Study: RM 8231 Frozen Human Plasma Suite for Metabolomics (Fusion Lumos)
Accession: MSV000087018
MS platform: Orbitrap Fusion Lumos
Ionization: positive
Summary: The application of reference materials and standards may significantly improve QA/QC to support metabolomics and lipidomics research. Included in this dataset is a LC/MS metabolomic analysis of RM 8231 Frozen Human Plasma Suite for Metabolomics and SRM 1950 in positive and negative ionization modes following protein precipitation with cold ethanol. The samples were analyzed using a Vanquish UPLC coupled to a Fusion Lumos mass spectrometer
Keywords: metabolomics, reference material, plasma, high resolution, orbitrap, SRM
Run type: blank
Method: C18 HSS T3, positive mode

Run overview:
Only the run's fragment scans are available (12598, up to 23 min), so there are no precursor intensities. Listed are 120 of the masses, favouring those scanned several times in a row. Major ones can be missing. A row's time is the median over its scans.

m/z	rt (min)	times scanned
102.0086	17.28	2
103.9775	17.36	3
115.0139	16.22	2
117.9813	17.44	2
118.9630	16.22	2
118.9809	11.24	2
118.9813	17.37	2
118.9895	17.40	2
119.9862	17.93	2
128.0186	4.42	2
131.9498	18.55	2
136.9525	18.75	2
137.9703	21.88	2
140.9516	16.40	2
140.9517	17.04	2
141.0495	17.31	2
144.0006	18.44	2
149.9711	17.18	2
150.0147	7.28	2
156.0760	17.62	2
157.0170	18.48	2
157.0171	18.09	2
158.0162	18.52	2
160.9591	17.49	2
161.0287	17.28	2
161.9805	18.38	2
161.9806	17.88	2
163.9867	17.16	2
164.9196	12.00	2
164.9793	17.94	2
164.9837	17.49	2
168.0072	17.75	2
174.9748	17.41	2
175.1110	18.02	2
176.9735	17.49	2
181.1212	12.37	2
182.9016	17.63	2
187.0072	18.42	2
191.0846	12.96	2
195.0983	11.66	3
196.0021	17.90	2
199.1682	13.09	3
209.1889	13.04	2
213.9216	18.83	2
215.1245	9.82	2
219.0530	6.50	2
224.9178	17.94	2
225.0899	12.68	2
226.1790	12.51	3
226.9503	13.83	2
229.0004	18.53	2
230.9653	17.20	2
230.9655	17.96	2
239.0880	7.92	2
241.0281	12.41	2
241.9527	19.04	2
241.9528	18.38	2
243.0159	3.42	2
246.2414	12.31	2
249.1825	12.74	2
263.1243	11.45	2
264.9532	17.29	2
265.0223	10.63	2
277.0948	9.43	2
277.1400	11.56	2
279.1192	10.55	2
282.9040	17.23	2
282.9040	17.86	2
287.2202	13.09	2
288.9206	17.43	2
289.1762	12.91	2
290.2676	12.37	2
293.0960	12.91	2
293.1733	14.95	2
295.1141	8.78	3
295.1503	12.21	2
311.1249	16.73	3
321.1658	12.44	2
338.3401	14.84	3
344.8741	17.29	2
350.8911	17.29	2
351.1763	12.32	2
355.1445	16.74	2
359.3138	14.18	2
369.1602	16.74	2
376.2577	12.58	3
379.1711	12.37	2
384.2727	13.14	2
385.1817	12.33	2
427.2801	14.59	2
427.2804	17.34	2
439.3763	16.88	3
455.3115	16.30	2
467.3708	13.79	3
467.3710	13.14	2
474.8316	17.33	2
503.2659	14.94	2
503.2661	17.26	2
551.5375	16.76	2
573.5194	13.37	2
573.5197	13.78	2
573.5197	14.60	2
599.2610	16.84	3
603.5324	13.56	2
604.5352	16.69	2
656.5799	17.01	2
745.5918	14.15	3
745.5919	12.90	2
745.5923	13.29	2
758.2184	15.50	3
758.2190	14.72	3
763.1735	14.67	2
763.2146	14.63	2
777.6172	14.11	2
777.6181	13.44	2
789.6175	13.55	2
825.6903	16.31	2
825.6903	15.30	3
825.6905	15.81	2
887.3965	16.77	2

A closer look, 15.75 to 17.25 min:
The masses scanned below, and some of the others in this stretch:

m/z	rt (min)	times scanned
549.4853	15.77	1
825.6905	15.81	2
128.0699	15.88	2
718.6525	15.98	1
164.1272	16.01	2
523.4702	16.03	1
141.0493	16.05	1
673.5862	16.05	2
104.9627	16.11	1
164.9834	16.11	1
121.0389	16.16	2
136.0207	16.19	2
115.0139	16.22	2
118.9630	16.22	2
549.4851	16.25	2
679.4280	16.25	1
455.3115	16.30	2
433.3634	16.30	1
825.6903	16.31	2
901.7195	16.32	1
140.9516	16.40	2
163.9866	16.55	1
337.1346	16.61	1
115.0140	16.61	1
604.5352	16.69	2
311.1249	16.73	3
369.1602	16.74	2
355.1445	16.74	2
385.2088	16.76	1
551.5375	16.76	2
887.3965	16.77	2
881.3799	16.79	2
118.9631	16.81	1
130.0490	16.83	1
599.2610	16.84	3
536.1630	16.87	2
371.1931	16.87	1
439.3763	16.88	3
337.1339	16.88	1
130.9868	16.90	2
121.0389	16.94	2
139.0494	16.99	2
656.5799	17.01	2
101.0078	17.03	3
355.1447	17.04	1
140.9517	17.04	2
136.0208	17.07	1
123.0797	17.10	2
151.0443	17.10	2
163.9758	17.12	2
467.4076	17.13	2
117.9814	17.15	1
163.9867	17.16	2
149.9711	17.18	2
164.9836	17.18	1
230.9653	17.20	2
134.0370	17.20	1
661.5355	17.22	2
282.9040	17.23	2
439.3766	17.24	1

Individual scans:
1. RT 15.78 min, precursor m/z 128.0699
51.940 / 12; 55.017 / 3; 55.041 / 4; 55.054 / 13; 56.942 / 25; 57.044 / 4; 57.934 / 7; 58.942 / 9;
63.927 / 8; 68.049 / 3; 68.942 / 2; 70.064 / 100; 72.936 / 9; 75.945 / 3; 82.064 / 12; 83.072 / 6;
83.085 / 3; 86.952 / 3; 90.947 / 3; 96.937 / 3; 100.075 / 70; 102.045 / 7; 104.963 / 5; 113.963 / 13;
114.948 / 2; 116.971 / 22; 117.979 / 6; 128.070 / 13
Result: Tentative formulas, best first: C6H10NO2+ 0.44. Mass differences fit CO to 100.075, CH2O2 to 82.064. By mass alone: 82.064 C5H8N+, 70.064 C4H8N+, 55.054 C4H7+.

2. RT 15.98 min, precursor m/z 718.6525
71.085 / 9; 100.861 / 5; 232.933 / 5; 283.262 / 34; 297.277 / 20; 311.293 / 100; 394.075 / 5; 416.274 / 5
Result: Tentative formulas, best first: C42H88NO7+ 0.81. Assuming C42H88NO7+: fragment formulas: 311.293 C20H39O2+, 297.277 C19H37O2+, 283.262 C18H35O2+, 71.085 C5H11+.

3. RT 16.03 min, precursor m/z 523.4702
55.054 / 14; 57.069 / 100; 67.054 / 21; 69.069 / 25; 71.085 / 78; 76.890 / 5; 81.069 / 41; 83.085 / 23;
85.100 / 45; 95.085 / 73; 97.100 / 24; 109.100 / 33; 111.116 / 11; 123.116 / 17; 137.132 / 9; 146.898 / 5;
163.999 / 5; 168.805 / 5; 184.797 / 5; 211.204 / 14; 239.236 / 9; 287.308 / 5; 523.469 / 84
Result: Composition C33H63O4+; not identified further. (p = 1.00).
Peaks:
- 55.054: C4H7+
- 57.069: C4H9+
- 67.054: C5H7+
- 69.069: C5H9+
- 71.085: C5H11+
- 81.069: C6H9+
- 83.085: C6H11+
- 85.100: C6H13+
- 95.085: C7H11+
- 97.100: C7H13+
- 109.100: C8H13+
- 111.116: C8H15+
- 123.116: C9H15+
- 137.132: C10H17+
- 211.204: C14H27O+
- 239.236: C16H31O+
- 523.469: C33H63O4+ precursor

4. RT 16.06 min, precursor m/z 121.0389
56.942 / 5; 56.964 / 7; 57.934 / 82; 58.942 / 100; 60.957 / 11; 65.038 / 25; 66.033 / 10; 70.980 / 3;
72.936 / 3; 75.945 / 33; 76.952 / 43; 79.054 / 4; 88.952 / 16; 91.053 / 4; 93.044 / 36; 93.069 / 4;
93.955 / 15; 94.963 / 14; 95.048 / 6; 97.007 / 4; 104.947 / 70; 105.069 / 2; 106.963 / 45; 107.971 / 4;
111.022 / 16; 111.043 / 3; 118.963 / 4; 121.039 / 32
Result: Composition C6H5N2O+; not identified further. Another ion of the same compound would help confirm this. Much of the strong signal is not assigned to this ion.

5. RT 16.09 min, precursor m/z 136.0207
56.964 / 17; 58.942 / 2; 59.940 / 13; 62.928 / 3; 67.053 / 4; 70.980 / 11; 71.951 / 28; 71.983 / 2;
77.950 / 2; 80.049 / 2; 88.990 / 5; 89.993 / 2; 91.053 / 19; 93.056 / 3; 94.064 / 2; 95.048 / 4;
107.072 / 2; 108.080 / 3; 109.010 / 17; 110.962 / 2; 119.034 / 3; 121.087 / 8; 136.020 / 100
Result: Ion formula probably C7H6NS+. The call may need more than this one scan.

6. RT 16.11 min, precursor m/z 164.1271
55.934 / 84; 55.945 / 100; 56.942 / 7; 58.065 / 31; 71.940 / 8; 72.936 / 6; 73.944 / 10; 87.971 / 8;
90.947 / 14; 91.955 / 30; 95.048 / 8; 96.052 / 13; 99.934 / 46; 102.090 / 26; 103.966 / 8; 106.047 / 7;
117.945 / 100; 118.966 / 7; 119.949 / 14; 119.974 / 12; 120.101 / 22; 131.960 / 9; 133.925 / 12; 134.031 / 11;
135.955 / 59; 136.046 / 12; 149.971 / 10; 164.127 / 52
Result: C7H18NO3+; most likely C7H18NO3 as [M]+. No structure assigned. Much of the strong signal is not assigned to this ion.

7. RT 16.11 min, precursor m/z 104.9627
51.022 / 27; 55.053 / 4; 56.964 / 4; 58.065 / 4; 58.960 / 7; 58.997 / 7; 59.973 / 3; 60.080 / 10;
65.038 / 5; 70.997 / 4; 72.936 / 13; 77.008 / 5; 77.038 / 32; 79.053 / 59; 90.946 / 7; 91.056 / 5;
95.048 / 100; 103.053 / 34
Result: Mass differences fit CH4O to 72.936.

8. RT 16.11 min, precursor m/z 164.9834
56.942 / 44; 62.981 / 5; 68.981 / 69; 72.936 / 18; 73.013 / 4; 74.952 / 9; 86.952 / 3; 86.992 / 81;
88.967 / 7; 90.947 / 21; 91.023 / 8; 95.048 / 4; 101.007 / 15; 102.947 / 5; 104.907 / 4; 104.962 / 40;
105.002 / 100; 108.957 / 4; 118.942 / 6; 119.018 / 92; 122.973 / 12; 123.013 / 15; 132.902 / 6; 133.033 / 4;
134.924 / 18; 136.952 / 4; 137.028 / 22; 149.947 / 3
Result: Likely inorganic or metal-containing ion. (p = 0.80)

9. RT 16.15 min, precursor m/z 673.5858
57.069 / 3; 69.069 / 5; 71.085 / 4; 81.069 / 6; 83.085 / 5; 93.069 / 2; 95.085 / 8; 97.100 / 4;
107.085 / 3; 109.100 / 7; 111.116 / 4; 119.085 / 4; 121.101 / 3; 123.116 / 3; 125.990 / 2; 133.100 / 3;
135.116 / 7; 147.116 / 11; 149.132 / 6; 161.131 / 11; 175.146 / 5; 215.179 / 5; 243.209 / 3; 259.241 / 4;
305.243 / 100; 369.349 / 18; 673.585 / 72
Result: C45H78NaO2+; most likely C45H78O2 as [M+Na]+. No structure assigned. (p = 0.94).
Peaks:
- 69.069: C5H9+
- 81.069: C6H9+
- 83.085: C6H11+
- 95.085: C7H11+
- 109.100: C8H13+
- 135.116: C10H15+
- 147.116: C11H15+
- 149.132: C11H17+
- 161.131: C12H17+
- 175.146: C13H19+
- 215.179: C16H23+
- 305.243: C18H34NaO2+
- 369.349: C27H45+
- 673.585: C45H78NaO2+ precursor

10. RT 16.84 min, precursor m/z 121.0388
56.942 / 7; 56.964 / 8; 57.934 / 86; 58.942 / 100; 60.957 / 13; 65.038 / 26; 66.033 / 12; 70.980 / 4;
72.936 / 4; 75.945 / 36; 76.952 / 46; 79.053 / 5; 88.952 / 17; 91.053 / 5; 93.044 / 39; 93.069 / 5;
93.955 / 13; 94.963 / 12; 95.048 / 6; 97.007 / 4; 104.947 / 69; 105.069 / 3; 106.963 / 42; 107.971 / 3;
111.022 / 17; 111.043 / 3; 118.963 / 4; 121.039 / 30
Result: Ion formula probably C6H5N2O+. Another ion of the same compound would help confirm this. Much of the strong signal is not assigned to this ion.

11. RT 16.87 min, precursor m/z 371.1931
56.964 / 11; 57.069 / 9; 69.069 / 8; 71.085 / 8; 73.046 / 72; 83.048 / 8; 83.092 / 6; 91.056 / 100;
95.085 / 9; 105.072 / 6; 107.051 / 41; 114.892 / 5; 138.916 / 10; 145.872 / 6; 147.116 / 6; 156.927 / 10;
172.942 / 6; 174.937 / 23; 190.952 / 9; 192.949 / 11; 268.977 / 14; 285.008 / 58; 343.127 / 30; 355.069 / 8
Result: Likely metal adduct ion. (p = 0.94)

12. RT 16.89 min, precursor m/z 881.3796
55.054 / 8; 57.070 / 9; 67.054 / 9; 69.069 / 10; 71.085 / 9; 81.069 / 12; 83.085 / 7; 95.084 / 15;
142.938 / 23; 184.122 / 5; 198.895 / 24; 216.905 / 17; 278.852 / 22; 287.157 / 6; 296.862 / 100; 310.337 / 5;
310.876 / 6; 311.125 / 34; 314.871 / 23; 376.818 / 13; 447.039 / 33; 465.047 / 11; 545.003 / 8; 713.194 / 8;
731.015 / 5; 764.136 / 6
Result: By mass alone: 95.084 C7H11+, 83.085 C6H11+, 81.069 C6H9+, 71.085 C5H11+, 69.069 C5H9+, 67.054 C5H7+, 57.070 C4H9+, 55.054 C4H7+.

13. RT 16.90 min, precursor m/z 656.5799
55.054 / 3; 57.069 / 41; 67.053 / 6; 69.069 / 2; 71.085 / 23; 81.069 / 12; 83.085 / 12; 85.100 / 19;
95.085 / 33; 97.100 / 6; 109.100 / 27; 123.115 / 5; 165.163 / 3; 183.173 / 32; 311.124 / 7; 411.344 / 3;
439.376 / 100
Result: Lipid: TG 36:0 (C39H74O6, [M+NH4]+). Sum composition; the individual chains are not resolved.
Peaks:
- 57.069: C4H9+
- 67.053: C5H7+
- 71.085: C5H11+
- 81.069: C6H9+
- 83.085: C6H11+
- 85.100: C6H13+
- 95.085: C7H11+
- 97.100: C7H13+
- 109.100: C8H13+
- 123.115: C9H15+
- 183.173: C12H23O+
- 439.376: C27H51O4+

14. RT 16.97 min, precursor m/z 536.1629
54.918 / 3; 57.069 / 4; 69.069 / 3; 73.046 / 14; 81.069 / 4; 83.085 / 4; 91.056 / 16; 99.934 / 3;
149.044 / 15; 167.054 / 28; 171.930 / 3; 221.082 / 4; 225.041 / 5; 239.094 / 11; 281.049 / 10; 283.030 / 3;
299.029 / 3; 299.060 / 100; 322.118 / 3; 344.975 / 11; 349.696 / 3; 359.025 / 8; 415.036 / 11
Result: Likely siloxane background ion. (p = 0.95)

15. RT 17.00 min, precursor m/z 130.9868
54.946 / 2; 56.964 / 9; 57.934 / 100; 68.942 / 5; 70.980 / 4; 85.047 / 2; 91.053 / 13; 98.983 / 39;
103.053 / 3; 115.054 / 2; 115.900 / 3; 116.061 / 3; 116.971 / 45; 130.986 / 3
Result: Likely inorganic or metal-containing ion. (p = 0.80)

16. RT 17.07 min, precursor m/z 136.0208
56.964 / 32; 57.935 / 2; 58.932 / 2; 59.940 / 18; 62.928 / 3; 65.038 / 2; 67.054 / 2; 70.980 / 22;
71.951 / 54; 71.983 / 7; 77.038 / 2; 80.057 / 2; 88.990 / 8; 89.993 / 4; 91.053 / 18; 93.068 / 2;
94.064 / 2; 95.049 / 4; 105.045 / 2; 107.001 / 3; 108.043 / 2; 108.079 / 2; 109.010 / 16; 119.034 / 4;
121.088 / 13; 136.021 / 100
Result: Ion formula probably C7H6NS+. The call may need more than this one scan.

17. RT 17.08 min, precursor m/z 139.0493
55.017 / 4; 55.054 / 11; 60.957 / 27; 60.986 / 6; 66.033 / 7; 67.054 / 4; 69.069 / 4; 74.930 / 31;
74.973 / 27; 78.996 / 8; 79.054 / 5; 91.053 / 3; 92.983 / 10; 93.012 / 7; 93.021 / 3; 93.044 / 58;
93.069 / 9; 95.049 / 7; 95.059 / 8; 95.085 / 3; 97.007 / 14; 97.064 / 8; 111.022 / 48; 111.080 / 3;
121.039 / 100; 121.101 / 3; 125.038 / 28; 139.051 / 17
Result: C6H7N2O2+; most likely C6H6N2O2 as [M+H]+. No structure assigned.

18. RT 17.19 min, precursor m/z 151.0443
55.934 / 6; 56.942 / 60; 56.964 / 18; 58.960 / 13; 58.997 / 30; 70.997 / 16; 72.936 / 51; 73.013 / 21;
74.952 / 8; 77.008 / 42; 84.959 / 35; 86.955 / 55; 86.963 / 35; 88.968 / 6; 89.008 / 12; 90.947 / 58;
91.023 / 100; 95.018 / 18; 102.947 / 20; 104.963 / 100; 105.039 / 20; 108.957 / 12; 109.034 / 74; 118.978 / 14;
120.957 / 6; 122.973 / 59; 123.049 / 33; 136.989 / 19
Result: Mass differences fit CO to 123.049, C2H2O to 109.034, CH2O2 to 105.039, C2H4O2 to 91.023.

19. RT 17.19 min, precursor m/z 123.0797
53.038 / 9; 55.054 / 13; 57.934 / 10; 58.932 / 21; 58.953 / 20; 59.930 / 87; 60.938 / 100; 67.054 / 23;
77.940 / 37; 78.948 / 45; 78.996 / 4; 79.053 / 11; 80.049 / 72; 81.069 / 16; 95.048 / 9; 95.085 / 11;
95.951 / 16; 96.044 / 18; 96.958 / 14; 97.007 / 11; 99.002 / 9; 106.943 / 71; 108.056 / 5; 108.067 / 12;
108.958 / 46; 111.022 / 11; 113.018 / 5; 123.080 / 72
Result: C8H11O+; most likely C8H10O as [M+H]+. No structure assigned. Much of the strong signal is not assigned to this ion.

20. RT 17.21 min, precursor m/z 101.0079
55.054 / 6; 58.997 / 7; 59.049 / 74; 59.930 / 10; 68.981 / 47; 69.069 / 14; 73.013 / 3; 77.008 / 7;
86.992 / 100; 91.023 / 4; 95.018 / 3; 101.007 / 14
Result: Probably not a sample metabolite as such: magnesium adduct ion, MgC2H5O3+. (p = 0.97)

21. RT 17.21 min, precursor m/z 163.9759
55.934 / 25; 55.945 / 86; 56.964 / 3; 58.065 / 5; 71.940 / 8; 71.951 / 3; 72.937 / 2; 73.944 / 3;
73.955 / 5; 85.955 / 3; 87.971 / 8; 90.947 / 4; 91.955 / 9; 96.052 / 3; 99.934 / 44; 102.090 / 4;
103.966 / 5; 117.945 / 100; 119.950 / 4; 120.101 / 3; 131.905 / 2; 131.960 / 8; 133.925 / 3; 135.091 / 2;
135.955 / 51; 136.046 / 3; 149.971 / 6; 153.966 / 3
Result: Likely inorganic or metal-containing ion. (p = 0.80)

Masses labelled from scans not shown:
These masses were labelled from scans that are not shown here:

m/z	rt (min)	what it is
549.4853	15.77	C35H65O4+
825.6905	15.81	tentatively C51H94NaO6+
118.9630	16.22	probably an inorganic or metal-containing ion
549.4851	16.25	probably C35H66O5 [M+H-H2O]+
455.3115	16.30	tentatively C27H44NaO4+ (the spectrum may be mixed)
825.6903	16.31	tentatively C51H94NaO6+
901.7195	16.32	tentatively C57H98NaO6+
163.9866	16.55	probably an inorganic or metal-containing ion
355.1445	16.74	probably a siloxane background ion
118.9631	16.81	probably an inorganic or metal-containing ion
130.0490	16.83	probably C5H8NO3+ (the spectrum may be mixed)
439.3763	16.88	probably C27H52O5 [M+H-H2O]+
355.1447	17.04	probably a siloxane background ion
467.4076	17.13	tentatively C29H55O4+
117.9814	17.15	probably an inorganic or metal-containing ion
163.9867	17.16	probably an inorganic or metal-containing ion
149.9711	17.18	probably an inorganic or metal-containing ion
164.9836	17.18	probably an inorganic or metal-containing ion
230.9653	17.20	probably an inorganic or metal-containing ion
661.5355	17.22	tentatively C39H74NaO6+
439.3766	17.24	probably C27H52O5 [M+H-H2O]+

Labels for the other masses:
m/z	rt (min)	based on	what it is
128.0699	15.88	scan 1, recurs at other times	unlabelled (perhaps background, or a peak's tail)
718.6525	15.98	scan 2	unlabelled
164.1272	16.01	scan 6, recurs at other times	probably C7H18NO3 [M]+ (the spectrum may be mixed) (perhaps background, or a peak's tail)
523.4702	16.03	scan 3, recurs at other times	C33H63O4+ (perhaps background, or a peak's tail)
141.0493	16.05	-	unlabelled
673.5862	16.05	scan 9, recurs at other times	probably C45H78O2 [M+Na]+ (perhaps background, or a peak's tail)
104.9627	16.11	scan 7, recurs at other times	unlabelled (perhaps background, or a peak's tail)
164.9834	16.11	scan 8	probably an inorganic or metal-containing ion
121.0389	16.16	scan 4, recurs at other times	probably C6H5N2O+ (the spectrum may be mixed) (perhaps background, or a peak's tail)
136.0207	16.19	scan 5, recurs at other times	tentatively C7H6NS+ (perhaps background, or a peak's tail)
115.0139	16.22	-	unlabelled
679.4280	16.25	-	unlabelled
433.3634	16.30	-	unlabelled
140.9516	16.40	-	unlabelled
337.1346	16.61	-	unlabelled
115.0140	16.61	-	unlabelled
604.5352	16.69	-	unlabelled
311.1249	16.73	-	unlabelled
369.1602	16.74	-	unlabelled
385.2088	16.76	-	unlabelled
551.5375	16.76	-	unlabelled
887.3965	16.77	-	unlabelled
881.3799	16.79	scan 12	unlabelled
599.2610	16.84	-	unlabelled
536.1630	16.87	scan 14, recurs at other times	probably a siloxane background ion (perhaps background, or a peak's tail)
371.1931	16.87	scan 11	probably a metal adduct ion
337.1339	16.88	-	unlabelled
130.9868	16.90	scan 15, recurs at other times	probably an inorganic or metal-containing ion (perhaps background, or a peak's tail)
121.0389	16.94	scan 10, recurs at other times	tentatively C6H5N2O+ (the spectrum may be mixed) (perhaps background, or a peak's tail)
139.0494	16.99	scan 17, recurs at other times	probably C6H6N2O2 [M+H]+ (perhaps background, or a peak's tail)
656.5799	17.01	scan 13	TG 36:0, C39H74O6 [M+NH4]+
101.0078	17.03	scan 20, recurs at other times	probably a magnesium adduct ion (perhaps background, or a peak's tail)
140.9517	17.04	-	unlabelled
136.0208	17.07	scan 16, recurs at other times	tentatively C7H6NS+ (perhaps background, or a peak's tail)
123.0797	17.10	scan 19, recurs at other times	probably C8H10O [M+H]+ (the spectrum may be mixed) (perhaps background, or a peak's tail)
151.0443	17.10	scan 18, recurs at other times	unlabelled (perhaps background, or a peak's tail)
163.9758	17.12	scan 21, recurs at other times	probably an inorganic or metal-containing ion (perhaps background, or a peak's tail)
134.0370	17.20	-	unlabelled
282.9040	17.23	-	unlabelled